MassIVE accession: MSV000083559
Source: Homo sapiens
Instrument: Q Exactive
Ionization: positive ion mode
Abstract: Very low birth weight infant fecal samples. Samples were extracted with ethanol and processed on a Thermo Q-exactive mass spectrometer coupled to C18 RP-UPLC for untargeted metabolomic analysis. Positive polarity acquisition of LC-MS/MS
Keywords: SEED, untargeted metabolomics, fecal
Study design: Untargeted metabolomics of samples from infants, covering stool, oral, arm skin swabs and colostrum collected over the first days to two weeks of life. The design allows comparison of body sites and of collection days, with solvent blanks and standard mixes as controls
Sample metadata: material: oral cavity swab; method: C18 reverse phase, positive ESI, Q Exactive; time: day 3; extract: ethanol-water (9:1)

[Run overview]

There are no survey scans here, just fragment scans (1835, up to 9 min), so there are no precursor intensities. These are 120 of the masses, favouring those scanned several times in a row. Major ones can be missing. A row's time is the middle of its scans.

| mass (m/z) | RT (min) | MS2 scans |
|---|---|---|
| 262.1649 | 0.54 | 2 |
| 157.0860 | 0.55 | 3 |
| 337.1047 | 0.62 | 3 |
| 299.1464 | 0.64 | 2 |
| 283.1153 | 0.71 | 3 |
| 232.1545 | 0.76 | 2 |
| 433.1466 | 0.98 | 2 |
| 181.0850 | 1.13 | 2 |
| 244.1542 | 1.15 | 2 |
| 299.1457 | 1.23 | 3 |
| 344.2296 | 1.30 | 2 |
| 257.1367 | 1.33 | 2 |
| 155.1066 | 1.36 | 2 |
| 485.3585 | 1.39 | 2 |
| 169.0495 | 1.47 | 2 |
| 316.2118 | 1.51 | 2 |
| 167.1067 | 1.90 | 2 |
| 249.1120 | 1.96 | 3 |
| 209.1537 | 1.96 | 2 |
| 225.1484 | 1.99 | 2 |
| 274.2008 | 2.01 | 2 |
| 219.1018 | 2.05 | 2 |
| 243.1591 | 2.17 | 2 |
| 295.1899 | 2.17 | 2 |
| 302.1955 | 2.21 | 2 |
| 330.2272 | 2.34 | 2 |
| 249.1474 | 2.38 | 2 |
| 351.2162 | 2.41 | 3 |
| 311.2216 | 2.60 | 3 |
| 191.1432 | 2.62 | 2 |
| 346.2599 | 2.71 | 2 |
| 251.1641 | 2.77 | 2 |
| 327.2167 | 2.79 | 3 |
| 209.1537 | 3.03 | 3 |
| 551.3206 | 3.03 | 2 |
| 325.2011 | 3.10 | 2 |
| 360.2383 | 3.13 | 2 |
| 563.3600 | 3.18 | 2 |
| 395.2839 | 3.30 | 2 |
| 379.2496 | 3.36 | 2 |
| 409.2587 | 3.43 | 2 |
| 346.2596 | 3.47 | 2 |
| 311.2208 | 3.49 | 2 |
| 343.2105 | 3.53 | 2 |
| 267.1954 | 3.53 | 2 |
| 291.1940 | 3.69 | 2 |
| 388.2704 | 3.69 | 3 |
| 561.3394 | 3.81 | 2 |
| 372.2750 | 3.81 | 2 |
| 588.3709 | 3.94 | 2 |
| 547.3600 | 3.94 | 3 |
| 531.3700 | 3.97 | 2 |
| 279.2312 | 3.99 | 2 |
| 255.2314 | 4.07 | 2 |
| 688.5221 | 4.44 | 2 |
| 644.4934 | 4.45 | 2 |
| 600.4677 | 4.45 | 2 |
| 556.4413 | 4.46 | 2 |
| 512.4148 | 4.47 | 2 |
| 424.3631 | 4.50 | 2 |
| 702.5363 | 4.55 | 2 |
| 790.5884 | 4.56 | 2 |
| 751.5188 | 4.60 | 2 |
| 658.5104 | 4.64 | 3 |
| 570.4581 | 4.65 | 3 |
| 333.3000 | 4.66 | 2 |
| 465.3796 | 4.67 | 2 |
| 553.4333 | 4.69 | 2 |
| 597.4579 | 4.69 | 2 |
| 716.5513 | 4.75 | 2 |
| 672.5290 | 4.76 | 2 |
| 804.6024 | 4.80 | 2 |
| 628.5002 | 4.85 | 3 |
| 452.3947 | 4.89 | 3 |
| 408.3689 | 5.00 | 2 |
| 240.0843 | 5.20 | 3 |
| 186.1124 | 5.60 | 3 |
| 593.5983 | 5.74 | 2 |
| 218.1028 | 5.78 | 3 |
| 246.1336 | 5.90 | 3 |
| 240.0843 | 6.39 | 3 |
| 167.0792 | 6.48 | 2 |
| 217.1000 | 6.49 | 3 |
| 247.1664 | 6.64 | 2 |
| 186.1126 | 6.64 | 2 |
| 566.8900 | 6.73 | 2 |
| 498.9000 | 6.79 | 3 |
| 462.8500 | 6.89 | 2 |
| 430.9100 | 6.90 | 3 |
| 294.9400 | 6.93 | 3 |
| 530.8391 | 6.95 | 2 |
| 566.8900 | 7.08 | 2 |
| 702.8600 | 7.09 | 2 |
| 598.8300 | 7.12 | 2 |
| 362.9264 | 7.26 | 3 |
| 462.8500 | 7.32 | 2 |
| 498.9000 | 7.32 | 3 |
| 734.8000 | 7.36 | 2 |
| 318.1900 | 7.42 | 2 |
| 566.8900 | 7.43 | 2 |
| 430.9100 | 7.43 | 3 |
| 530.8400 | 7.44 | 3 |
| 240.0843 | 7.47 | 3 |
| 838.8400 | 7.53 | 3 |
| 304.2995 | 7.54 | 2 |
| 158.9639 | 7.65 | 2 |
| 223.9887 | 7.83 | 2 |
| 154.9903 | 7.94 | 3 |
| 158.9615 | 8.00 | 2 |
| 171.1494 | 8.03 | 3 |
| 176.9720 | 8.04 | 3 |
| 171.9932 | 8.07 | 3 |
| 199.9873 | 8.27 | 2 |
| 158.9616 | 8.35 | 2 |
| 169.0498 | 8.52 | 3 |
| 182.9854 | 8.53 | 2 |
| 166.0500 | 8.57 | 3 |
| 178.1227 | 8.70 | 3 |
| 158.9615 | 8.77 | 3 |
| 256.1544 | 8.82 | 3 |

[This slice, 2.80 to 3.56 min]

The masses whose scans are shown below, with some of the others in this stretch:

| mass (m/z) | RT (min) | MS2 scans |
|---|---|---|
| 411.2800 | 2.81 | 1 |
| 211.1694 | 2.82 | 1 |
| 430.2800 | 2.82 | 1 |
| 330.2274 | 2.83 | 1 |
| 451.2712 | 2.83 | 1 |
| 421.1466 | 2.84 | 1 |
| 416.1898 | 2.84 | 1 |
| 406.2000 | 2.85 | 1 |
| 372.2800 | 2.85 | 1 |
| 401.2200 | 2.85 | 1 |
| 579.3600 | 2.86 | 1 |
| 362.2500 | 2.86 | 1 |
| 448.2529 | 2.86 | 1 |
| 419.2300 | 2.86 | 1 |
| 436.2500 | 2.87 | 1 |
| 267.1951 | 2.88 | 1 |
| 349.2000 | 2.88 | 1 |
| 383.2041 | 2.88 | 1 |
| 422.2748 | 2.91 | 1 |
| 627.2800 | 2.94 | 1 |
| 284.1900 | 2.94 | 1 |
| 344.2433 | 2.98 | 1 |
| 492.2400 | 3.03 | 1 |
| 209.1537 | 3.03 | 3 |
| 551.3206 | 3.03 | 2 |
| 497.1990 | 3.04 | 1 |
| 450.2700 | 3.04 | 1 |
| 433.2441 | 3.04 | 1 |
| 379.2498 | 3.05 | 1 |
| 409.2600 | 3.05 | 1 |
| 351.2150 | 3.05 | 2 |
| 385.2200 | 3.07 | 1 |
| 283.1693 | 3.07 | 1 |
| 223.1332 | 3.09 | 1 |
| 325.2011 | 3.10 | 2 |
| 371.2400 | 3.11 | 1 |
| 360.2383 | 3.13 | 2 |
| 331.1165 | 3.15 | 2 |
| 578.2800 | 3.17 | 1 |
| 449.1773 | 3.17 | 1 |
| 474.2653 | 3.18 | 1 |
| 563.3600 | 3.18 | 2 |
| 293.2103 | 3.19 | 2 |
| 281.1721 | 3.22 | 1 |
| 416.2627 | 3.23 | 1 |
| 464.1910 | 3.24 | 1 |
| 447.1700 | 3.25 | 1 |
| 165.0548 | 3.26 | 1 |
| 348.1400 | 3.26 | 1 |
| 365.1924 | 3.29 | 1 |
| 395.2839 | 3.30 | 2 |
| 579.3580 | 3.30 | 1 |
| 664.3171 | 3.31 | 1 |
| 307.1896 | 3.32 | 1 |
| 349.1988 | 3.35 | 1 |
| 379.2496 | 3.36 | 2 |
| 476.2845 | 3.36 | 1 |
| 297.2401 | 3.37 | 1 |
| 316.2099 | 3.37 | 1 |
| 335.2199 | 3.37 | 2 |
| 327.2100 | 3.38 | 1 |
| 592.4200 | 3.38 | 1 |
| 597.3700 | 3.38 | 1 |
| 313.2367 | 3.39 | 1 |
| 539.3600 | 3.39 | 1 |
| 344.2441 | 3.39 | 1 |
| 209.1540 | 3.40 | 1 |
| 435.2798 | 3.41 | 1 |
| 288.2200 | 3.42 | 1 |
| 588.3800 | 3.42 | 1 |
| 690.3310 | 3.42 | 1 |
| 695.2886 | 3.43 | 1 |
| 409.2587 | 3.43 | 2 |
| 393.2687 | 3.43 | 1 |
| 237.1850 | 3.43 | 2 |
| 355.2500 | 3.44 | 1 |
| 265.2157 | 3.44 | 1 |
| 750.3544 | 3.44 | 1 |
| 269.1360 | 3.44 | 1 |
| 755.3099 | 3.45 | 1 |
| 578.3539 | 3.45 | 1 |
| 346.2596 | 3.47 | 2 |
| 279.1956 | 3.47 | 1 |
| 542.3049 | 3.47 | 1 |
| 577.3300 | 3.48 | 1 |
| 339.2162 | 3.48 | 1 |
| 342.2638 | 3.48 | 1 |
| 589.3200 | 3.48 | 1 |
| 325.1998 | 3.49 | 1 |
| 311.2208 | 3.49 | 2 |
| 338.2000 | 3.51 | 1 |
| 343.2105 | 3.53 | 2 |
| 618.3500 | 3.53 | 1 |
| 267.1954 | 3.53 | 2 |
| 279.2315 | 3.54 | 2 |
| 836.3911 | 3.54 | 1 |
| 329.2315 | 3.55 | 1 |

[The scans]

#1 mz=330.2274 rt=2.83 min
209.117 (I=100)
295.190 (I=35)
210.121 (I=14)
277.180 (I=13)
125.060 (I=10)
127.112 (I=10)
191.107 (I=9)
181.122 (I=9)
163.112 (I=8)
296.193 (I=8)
Ion C17H32NO5+, likely [M+NH4]+ of C17H28O5; structure open. Some main peaks are unassigned, so the spectrum may be mixed.

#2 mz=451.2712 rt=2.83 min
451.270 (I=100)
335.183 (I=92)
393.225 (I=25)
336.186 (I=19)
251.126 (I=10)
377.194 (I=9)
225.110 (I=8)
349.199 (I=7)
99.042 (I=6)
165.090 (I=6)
Ion formula probably C25H39O7+. This scan alone may not settle the call. (p = 0.68).
Peak assignments: 451.270 precursor; 393.225 C22H33O6+ (C3H6O lost); 377.194 C21H29O6+ (C4H10O lost); 349.199 C20H29O5+; 335.183 C19H27O5+; 251.126 C14H19O4+; 165.090 C10H13O2+

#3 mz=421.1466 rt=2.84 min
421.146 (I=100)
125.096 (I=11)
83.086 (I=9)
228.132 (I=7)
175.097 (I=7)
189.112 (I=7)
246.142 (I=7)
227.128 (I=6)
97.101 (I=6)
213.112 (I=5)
Ion C19H26NaO9+, likely [M+Na]+ of C19H26O9; structure open. This ion alone may not settle the call. (p = 0.80).
Peak assignments: 421.146 precursor; 227.128 C12H19O4+; 213.112 C11H17O4+; 189.112 C9H17O4+; 175.097 C8H15O4+; 125.096 C8H13O+; 97.101 C7H13+; 83.086 C6H11+

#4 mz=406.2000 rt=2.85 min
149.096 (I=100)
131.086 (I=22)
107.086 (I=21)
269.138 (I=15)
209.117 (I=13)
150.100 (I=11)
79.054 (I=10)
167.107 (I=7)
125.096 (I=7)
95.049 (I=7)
Ion formula probably C20H28N3O6+. This ion alone may not settle the call. (p = 0.50).
Peak assignments: 269.138 C14H21O5+; 209.117 C12H17O3+; 167.107 C10H15O2+; 149.096 C10H13O+; 131.086 C10H11+; 125.096 C8H13O+; 107.086 C8H11+; 95.049 C6H7O+; 79.054 C6H7+

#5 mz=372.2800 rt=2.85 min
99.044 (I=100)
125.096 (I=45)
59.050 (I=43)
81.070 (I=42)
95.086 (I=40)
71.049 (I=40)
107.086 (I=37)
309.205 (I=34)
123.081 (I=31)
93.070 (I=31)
Small ions: 107.086 C8H11+, 95.086 C7H11+, 93.070 C7H9+, 81.070 C6H9+, 59.050 C3H7O+. Formula: undetermined. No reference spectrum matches.

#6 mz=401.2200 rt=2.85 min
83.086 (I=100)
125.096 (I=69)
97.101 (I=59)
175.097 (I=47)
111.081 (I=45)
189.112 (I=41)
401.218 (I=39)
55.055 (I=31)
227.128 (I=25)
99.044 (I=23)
Ion formula probably C20H33O8+. (p = 0.70).
Peak assignments: 401.218 precursor; 227.128 C12H19O4+; 189.112 C9H17O4+; 175.097 C8H15O4+; 125.096 C8H13O+; 111.081 C7H11O+; 99.044 C5H7O2+; 97.101 C7H13+; 83.086 C6H11+; 55.055 C4H7+

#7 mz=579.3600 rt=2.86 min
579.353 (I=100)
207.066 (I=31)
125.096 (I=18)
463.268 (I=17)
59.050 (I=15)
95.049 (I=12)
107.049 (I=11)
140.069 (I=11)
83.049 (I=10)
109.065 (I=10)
Small ions: 59.050 C3H7O+. Formula: undetermined. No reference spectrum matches.

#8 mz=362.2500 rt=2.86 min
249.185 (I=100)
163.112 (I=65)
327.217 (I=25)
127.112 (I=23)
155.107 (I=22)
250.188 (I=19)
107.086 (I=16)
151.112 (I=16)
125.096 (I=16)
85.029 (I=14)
Ion C18H36NO6+, likely [M+NH4]+ of C18H32O6; structure open. This scan alone may not settle the call. (p = 0.81).
Peak assignments: 327.217 C18H31O5+ (H2O + NH3 lost); 249.185 C16H25O2+; 163.112 C11H15O+; 155.107 C9H15O2+; 151.112 C10H15O+; 127.112 C8H15O+; 125.096 C8H13O+; 107.086 C8H11+; 85.029 C4H5O2+
Ranked candidates for C18H32O6 [M+NH4]+: delta14-10-PhytoF, CCC(O)C=CC1OC(C(O)CCCCCCCC(=O)O)CC1O 0.04; delta14-9-PhytoF, CCC(O)C=CC(O)C1CC(O)C(CCCCCCCC(=O)O)O1 0.04; FA 18:2+4O, CCC(O)C1CC(O)C(C=CC(O)CCCCCCCC(=O)O)O1 0.03; not listed 0.89

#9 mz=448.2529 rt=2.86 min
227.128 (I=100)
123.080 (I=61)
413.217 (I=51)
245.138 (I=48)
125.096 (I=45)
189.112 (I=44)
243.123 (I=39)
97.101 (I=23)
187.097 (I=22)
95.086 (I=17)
Ion formula probably C21H38NO9+.
Peak assignments: 413.217 C21H33O8+ (H2O + NH3 lost); 245.138 C12H21O5+; 243.123 C12H19O5+; 227.128 C12H19O4+; 189.112 C9H17O4+; 187.097 C9H15O4+; 125.096 C8H13O+; 97.101 C7H13+; 95.086 C7H11+

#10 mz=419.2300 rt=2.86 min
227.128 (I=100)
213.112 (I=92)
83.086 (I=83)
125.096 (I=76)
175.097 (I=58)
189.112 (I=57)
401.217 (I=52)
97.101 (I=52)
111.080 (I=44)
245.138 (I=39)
Ion formula probably C20H35O9+.
Peak assignments: 401.217 C20H33O8+ (H2O lost); 245.138 C12H21O5+; 227.128 C12H19O4+; 213.112 C11H17O4+; 189.112 C9H17O4+; 175.097 C8H15O4+; 125.096 C8H13O+; 111.080 C7H11O+; 97.101 C7H13+; 83.086 C6H11+

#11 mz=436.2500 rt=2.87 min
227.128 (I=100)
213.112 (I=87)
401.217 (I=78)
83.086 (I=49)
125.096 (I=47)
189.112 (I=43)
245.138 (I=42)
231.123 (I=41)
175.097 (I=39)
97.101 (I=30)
Ion formula probably C20H38NO9+.
Peak assignments: 401.217 C20H33O8+ (H2O + NH3 lost); 245.138 C12H21O5+; 231.123 C11H19O5+; 227.128 C12H19O4+; 213.112 C11H17O4+; 189.112 C9H17O4+; 175.097 C8H15O4+; 125.096 C8H13O+; 97.101 C7H13+; 83.086 C6H11+

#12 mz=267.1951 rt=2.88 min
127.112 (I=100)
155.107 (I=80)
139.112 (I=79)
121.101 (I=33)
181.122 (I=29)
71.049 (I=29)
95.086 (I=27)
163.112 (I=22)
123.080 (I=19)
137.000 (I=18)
Ion C16H27O3+, likely [M+H]+ of C16H26O3; structure open. (p = 0.78).
Peak assignments: 181.122 C11H17O2+ (C5H10O lost); 163.112 C11H15O+; 155.107 C9H15O2+; 139.112 C9H15O+; 127.112 C8H15O+; 121.101 C9H13+; 95.086 C7H11+; 71.049 C4H7O+

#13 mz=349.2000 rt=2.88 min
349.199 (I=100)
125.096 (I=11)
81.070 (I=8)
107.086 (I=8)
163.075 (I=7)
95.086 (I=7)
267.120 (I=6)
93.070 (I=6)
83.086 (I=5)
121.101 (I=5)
Ion formula probably C20H29O5+. This scan alone may not settle the call. (p = 0.83).
Peak assignments: 349.199 precursor; 163.075 C10H11O2+; 125.096 C8H13O+; 121.101 C9H13+; 107.086 C8H11+; 95.086 C7H11+; 93.070 C7H9+; 83.086 C6H11+; 81.070 C6H9+

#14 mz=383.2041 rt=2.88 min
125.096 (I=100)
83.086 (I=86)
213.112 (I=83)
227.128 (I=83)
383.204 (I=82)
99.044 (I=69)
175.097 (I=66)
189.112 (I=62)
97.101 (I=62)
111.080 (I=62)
[M+Na]+ of C18H32O7; best candidate, uncertain: Tributyl citrate, CCCCOC(=O)CC(O)(CC(=O)OCCCC)C(=O)OCCCC. This spectrum alone may not be enough to confirm it. (p = 0.54).
Peak assignments: 383.204 precursor; 227.128 C12H19O4+; 213.112 C11H17O4+; 189.112 C9H17O4+; 175.097 C8H15O4+; 125.096 C8H13O+; 111.080 C7H11O+; 99.044 C5H7O2+; 97.101 C7H13+; 83.086 C6H11+
Ranked candidates for C18H32O7 [M+Na]+: Tributyl citrate, CCCCOC(=O)CC(O)(CC(=O)OCCCC)C(=O)OCCCC 0.54; not listed 0.46

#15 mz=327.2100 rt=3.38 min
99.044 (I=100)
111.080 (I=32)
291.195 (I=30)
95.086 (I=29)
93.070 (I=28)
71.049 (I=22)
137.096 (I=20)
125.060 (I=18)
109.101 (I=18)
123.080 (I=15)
Small ions: 109.101 C8H13+, 95.086 C7H11+, 93.070 C7H9+. Tentative formulas, best first: C17H31N2O2S+, score 0.10. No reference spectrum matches.

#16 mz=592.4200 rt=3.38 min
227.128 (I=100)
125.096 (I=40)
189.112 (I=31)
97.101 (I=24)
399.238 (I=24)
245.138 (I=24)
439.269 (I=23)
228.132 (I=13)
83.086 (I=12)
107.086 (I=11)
Small ions: 107.086 C8H11+, 97.101 C7H13+, 83.086 C6H11+. Tentative formulas, best first: C34H58NO7+, score 0.35. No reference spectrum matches.

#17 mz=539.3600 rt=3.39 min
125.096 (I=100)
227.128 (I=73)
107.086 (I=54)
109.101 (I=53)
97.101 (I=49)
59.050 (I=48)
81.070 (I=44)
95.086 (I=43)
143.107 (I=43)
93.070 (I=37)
Ion formula probably C30H51O8+. (p = 0.88).
Peak assignments: 227.128 C12H19O4+; 143.107 C8H15O2+; 125.096 C8H13O+; 109.101 C8H13+; 107.086 C8H11+; 97.101 C7H13+; 95.086 C7H11+; 93.070 C7H9+; 81.070 C6H9+; 59.050 C3H7O+

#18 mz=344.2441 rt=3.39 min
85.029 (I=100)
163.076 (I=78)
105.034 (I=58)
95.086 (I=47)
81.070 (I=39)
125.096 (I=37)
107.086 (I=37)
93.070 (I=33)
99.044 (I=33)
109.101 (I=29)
Ion formula probably C18H34NO5+. (p = 0.59).
Peak assignments: 163.076 C10H11O2+; 125.096 C8H13O+; 109.101 C8H13+; 107.086 C8H11+; 105.034 C7H5O+; 99.044 C5H7O2+; 95.086 C7H11+; 93.070 C7H9+; 85.029 C4H5O2+; 81.070 C6H9+

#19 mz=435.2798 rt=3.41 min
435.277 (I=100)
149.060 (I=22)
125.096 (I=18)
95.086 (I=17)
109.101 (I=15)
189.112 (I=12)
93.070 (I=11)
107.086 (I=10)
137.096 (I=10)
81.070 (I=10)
Small ions: 109.101 C8H13+, 107.086 C8H11+, 95.086 C7H11+, 93.070 C7H9+, 81.070 C6H9+. Formula: undetermined. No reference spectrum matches.

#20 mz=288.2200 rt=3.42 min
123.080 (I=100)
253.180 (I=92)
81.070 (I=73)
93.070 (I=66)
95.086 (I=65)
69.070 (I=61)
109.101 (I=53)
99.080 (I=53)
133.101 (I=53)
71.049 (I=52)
Small ions: 109.101 C8H13+, 95.086 C7H11+, 81.070 C6H9+, 69.070 C5H9+. Formula: undetermined. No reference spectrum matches.

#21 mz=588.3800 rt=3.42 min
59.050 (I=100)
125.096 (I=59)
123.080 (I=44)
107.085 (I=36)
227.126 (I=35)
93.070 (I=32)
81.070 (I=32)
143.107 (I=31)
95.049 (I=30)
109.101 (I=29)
Ion C30H54NO10+, likely [M+NH4]+ of C30H50O10; structure open. This scan alone may not settle the call. (p = 0.78).
Peak assignments: 227.126 C12H19O4+; 143.107 C8H15O2+; 125.096 C8H13O+; 109.101 C8H13+; 107.085 C8H11+; 95.049 C6H7O+; 93.070 C7H9+; 81.070 C6H9+; 59.050 C3H7O+

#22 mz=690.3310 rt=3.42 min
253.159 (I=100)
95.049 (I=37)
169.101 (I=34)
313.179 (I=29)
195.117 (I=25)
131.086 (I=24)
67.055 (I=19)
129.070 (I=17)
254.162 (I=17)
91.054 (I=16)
Ion C32H52NO15+, likely [M+NH4]+ of C32H48O15; structure open. (p = 0.82).
Peak assignments: 313.179 C20H25O3+; 253.159 C18H21O+; 195.117 C15H15+; 169.101 C13H13+; 131.086 C10H11+; 129.070 C10H9+; 95.049 C6H7O+; 91.054 C7H7+; 67.055 C5H7+

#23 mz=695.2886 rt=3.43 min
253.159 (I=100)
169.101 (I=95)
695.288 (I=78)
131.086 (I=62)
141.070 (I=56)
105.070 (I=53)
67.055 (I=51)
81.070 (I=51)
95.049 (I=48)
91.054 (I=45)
Appears at about the same time as scan 22, and the two masses fit one molecule, C32H48O15, as [M+NH4]+ there and [M+Na]+ here. The ion is then C32H48NaO15+.
Peak assignments: 695.288 precursor; 169.101 C13H13+; 141.070 C11H9+; 131.086 C10H11+; 105.070 C8H9+; 95.049 C6H7O+; 91.054 C7H7+; 81.070 C6H9+; 67.055 C5H7+

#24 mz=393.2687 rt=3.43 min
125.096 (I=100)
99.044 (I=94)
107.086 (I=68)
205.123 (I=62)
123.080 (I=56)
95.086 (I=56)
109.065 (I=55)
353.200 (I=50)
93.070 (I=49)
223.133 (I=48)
Small ions: 107.086 C8H11+, 95.086 C7H11+, 93.070 C7H9+. Formula: undetermined. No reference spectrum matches.

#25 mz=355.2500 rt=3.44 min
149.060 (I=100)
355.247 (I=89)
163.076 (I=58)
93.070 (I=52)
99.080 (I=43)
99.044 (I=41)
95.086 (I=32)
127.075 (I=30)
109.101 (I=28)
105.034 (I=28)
Ion formula probably C20H35O5+. This scan alone may not settle the call. (p = 0.77).
Peak assignments: 355.247 precursor; 163.076 C10H11O2+; 149.060 C9H9O2+; 127.075 C7H11O2+; 109.101 C8H13+; 105.034 C7H5O+; 99.080 C6H11O+; 99.044 C5H7O2+; 95.086 C7H11+; 93.070 C7H9+

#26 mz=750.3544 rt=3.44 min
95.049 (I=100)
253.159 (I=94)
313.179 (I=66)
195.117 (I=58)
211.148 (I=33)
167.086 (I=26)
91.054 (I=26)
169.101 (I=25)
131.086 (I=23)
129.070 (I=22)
Ion C34H56NO17+, likely [M+NH4]+ of C34H52O17; structure open. (p = 0.75).
Peak assignments: 313.179 C20H25O3+; 253.159 C18H21O+; 211.148 C16H19+; 195.117 C15H15+; 169.101 C13H13+; 167.086 C13H11+; 131.086 C10H11+; 129.070 C10H9+; 95.049 C6H7O+; 91.054 C7H7+

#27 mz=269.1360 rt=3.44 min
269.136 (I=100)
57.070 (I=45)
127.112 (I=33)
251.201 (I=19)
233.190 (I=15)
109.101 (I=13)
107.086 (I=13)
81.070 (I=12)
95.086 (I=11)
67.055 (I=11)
Ion formula probably C12H22NaO5+. (p = 0.59).
Peak assignments: 269.136 precursor; 127.112 C8H15O+; 109.101 C8H13+; 107.086 C8H11+; 95.086 C7H11+; 81.070 C6H9+; 67.055 C5H7+; 57.070 C4H9+

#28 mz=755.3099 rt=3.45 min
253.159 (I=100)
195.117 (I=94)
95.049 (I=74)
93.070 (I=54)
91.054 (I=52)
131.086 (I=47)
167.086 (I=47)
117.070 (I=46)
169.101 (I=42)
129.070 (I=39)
Appears at about the same time as scan 26, and together they fit one molecule, C34H52O17, as [M+NH4]+ there and [M+Na]+ here. The ion is then C34H52NaO17+.
Peak assignments: 195.117 C15H15+; 169.101 C13H13+; 167.086 C13H11+; 131.086 C10H11+; 129.070 C10H9+; 117.070 C9H9+; 95.049 C6H7O+; 93.070 C7H9+; 91.054 C7H7+

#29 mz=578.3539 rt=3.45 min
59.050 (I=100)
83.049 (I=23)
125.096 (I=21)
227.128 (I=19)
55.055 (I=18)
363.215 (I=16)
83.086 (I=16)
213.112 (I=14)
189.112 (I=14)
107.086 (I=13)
Ion formula probably C28H52NO11+. (p = 0.51).
Peak assignments: 227.128 C12H19O4+; 213.112 C11H17O4+; 189.112 C9H17O4+; 125.096 C8H13O+; 107.086 C8H11+; 83.086 C6H11+; 83.049 C5H7O+; 59.050 C3H7O+; 55.055 C4H7+

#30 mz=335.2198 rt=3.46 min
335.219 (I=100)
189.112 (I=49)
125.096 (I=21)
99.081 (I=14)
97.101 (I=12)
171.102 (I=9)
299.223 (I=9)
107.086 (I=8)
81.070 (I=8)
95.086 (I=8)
Ion formula probably C20H31O4+. This scan alone may not settle the call. (p = 0.85).
Peak assignments: 335.219 precursor; 189.112 C9H17O4+; 171.102 C9H15O3+; 125.096 C8H13O+; 107.086 C8H11+; 99.081 C6H11O+; 97.101 C7H13+; 95.086 C7H11+; 81.070 C6H9+

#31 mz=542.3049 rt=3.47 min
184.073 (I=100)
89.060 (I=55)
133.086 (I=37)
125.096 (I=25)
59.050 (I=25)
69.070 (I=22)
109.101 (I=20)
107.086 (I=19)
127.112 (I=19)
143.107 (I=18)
Small ions: 109.101 C8H13+, 107.086 C8H11+, 89.060 C4H9O2+, 69.070 C5H9+, 59.050 C3H7O+. Commonly read as 89.060 (polyethylene glycol unit), though other structures fit. Formula: undetermined. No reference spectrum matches.

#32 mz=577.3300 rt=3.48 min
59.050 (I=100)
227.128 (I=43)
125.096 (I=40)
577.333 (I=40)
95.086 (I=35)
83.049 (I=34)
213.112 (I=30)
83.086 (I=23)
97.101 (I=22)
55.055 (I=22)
Small ions: 97.101 C7H13+, 95.086 C7H11+, 83.086 C6H11+, 59.050 C3H7O+, 55.055 C4H7+. Formula: undetermined. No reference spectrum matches.

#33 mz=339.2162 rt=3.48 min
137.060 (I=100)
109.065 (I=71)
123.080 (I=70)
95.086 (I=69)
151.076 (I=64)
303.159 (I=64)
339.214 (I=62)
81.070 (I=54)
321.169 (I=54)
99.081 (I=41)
Ion C19H31O5+, likely [M+H]+ of C19H30O5; structure open. This scan alone may not settle the call. (p = 0.79).
Peak assignments: 339.214 precursor; 151.076 C9H11O2+; 137.060 C8H9O2+; 109.065 C7H9O+; 99.081 C6H11O+; 95.086 C7H11+; 81.070 C6H9+
Ranked candidates for C19H30O5 [M+H]+: idebenone, COC1=C(OC)C(=O)C(CCCCCCCCCCO)=C(C)C1=O 0.22; not listed 0.78

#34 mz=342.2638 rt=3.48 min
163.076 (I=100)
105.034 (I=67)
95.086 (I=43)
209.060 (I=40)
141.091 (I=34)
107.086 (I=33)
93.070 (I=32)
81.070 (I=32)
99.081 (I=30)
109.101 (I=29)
The ion is C19H36NO4+. This scan alone may not settle the call. (p = 0.90).
Peak assignments: 163.076 C10H11O2+; 141.091 C8H13O2+; 109.101 C8H13+; 107.086 C8H11+; 105.034 C7H5O+; 99.081 C6H11O+; 95.086 C7H11+; 93.070 C7H9+; 81.070 C6H9+

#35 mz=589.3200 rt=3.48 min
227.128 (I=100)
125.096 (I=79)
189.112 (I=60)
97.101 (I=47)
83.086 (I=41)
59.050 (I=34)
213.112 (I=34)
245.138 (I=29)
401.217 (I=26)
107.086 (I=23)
Ion formula probably C29H49O12+.
Peak assignments: 401.217 C20H33O8+; 245.138 C12H21O5+; 227.128 C12H19O4+; 213.112 C11H17O4+; 189.112 C9H17O4+; 125.096 C8H13O+; 107.086 C8H11+; 97.101 C7H13+; 83.086 C6H11+; 59.050 C3H7O+

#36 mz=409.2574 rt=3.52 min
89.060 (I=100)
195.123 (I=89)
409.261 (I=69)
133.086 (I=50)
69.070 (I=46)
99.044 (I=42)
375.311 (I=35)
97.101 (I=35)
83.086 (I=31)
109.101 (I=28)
Small ions: 109.101 C8H13+, 97.101 C7H13+, 89.060 C4H9O2+, 83.086 C6H11+, 69.070 C5H9+. Commonly read as 89.060 (polyethylene glycol unit), though other structures fit. Tentative formulas, best first: C23H37O6+, score 0.25. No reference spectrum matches.

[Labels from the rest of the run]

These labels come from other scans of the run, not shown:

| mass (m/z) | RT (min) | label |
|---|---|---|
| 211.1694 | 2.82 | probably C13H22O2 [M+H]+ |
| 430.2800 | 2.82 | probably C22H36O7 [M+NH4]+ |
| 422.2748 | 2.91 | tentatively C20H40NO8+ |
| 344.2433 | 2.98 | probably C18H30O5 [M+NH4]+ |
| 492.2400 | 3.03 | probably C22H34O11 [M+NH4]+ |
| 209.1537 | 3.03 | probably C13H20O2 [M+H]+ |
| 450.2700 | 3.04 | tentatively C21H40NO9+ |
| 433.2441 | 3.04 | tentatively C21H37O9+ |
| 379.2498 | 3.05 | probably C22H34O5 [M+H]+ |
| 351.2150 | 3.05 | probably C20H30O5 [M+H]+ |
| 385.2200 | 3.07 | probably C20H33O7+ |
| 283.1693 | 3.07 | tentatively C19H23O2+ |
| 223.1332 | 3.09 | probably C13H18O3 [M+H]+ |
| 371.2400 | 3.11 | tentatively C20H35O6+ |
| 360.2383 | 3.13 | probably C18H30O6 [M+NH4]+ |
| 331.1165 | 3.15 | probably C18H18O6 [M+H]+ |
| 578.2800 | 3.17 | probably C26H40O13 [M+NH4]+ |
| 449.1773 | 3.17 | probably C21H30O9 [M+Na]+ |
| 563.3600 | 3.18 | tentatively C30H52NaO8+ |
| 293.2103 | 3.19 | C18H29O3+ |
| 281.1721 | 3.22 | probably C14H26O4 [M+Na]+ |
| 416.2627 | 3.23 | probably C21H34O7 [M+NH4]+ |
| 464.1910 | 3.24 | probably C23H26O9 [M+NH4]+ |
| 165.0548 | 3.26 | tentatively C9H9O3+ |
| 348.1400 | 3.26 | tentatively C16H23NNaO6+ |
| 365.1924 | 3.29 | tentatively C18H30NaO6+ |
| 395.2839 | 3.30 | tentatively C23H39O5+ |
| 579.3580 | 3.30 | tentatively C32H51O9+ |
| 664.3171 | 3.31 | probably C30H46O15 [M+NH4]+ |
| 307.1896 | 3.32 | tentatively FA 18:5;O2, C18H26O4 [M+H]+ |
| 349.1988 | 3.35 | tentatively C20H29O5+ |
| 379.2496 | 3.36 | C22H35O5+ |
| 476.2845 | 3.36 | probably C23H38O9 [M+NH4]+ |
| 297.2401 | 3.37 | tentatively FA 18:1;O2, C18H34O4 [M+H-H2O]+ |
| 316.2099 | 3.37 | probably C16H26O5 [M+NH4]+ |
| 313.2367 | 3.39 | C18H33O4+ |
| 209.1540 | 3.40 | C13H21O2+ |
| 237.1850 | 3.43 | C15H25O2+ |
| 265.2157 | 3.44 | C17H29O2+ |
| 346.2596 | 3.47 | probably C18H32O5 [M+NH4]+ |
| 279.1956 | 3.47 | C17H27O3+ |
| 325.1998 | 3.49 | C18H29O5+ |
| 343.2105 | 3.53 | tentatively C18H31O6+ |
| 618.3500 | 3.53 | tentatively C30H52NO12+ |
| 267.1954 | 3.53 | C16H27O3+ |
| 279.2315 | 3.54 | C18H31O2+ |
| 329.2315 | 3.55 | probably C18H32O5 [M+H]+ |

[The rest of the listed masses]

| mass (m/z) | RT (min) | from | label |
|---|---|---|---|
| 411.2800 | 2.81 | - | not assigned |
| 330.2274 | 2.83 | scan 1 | probably C17H28O5 [M+NH4]+ (the spectrum may be mixed) |
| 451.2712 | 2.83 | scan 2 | tentatively C25H39O7+ |
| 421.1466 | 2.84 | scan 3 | probably C19H26O9 [M+Na]+ |
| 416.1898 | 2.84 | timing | probably [M+NH4]+ of the molecule that gives 421.1466 (C19H26O9) |
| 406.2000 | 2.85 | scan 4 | tentatively C20H28N3O6+ |
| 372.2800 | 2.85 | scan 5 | not assigned |
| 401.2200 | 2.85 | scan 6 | tentatively C20H33O8+ |
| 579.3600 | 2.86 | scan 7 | not assigned |
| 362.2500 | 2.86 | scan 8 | probably C18H32O6 [M+NH4]+ |
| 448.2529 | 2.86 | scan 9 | tentatively C21H38NO9+ |
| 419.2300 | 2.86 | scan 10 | tentatively C20H35O9+ |
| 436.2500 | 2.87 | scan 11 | tentatively C20H38NO9+ |
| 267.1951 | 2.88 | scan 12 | probably C16H26O3 [M+H]+ |
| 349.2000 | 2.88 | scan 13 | tentatively C20H29O5+ |
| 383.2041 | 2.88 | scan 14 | tentatively Tributyl citrate, C18H32O7 [M+Na]+, usually a lab contaminant |
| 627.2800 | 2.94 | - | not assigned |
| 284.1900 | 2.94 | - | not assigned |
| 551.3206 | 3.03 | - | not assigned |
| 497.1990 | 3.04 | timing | probably [M+Na]+ of the molecule that gives 492.2400 (C22H34O11) |
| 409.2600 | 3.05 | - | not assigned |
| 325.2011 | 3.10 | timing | probably [M+H-H2O]+ of the molecule that gives 360.2383 (C18H30O6) |
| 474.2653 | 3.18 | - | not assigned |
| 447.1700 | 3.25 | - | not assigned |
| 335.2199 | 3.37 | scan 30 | tentatively C20H31O4+ |
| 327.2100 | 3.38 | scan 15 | not assigned |
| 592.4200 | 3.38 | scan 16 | not assigned |
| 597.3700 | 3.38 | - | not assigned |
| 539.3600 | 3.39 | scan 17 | tentatively C30H51O8+ |
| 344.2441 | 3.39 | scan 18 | tentatively C18H34NO5+ |
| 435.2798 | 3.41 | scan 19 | not assigned |
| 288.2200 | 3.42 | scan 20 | not assigned |
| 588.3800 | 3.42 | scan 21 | probably C30H50O10 [M+NH4]+ |
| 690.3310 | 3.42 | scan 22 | probably C32H48O15 [M+NH4]+ |
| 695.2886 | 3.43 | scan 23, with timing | probably [M+Na]+ of the molecule that gives 690.3310 (C32H48O15) |
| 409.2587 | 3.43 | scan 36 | not assigned |
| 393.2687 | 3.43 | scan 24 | not assigned |
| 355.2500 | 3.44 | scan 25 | tentatively C20H35O5+ |
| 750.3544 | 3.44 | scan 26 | probably C34H52O17 [M+NH4]+ |
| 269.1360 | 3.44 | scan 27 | tentatively C12H22NaO5+ |
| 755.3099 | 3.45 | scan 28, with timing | probably [M+Na]+ of the molecule that gives 750.3544 (C34H52O17) |
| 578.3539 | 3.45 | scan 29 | tentatively C28H52NO11+ |
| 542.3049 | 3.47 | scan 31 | not assigned |
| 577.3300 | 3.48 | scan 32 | not assigned |
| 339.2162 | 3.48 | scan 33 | probably C19H30O5 [M+H]+ |
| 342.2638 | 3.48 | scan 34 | probably C19H36NO4+ |
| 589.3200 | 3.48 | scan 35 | tentatively C29H49O12+ |
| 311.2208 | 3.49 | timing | probably [M+H-H2O]+ of the molecule that gives 329.2315 (C18H32O5) |
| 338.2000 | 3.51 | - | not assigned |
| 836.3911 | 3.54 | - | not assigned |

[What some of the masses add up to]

- At 2.84 min, 2 masses probably come from one molecule, C19H26O9: 421.1466 [M+Na]+ and 416.1898 [M+NH4]+.
- At 3.03 min, 2 masses probably come from one molecule, C22H34O11: 492.2400 [M+NH4]+ and 497.1990 [M+Na]+.
- At 3.13 min, 2 masses probably come from one molecule, C18H30O6: 360.2383 [M+NH4]+ and 325.2011 [M+H-H2O]+.
- At 3.42 min, 2 masses probably come from one molecule, C32H48O15: 690.3310 [M+NH4]+ and 695.2886 [M+Na]+.
- At 3.44 min, 2 masses probably come from one molecule, C34H52O17: 750.3544 [M+NH4]+ and 755.3099 [M+Na]+.
- At 3.55 min, 2 masses probably come from one molecule, C18H32O5: 329.2315 [M+H]+ and 311.2208 [M+H-H2O]+.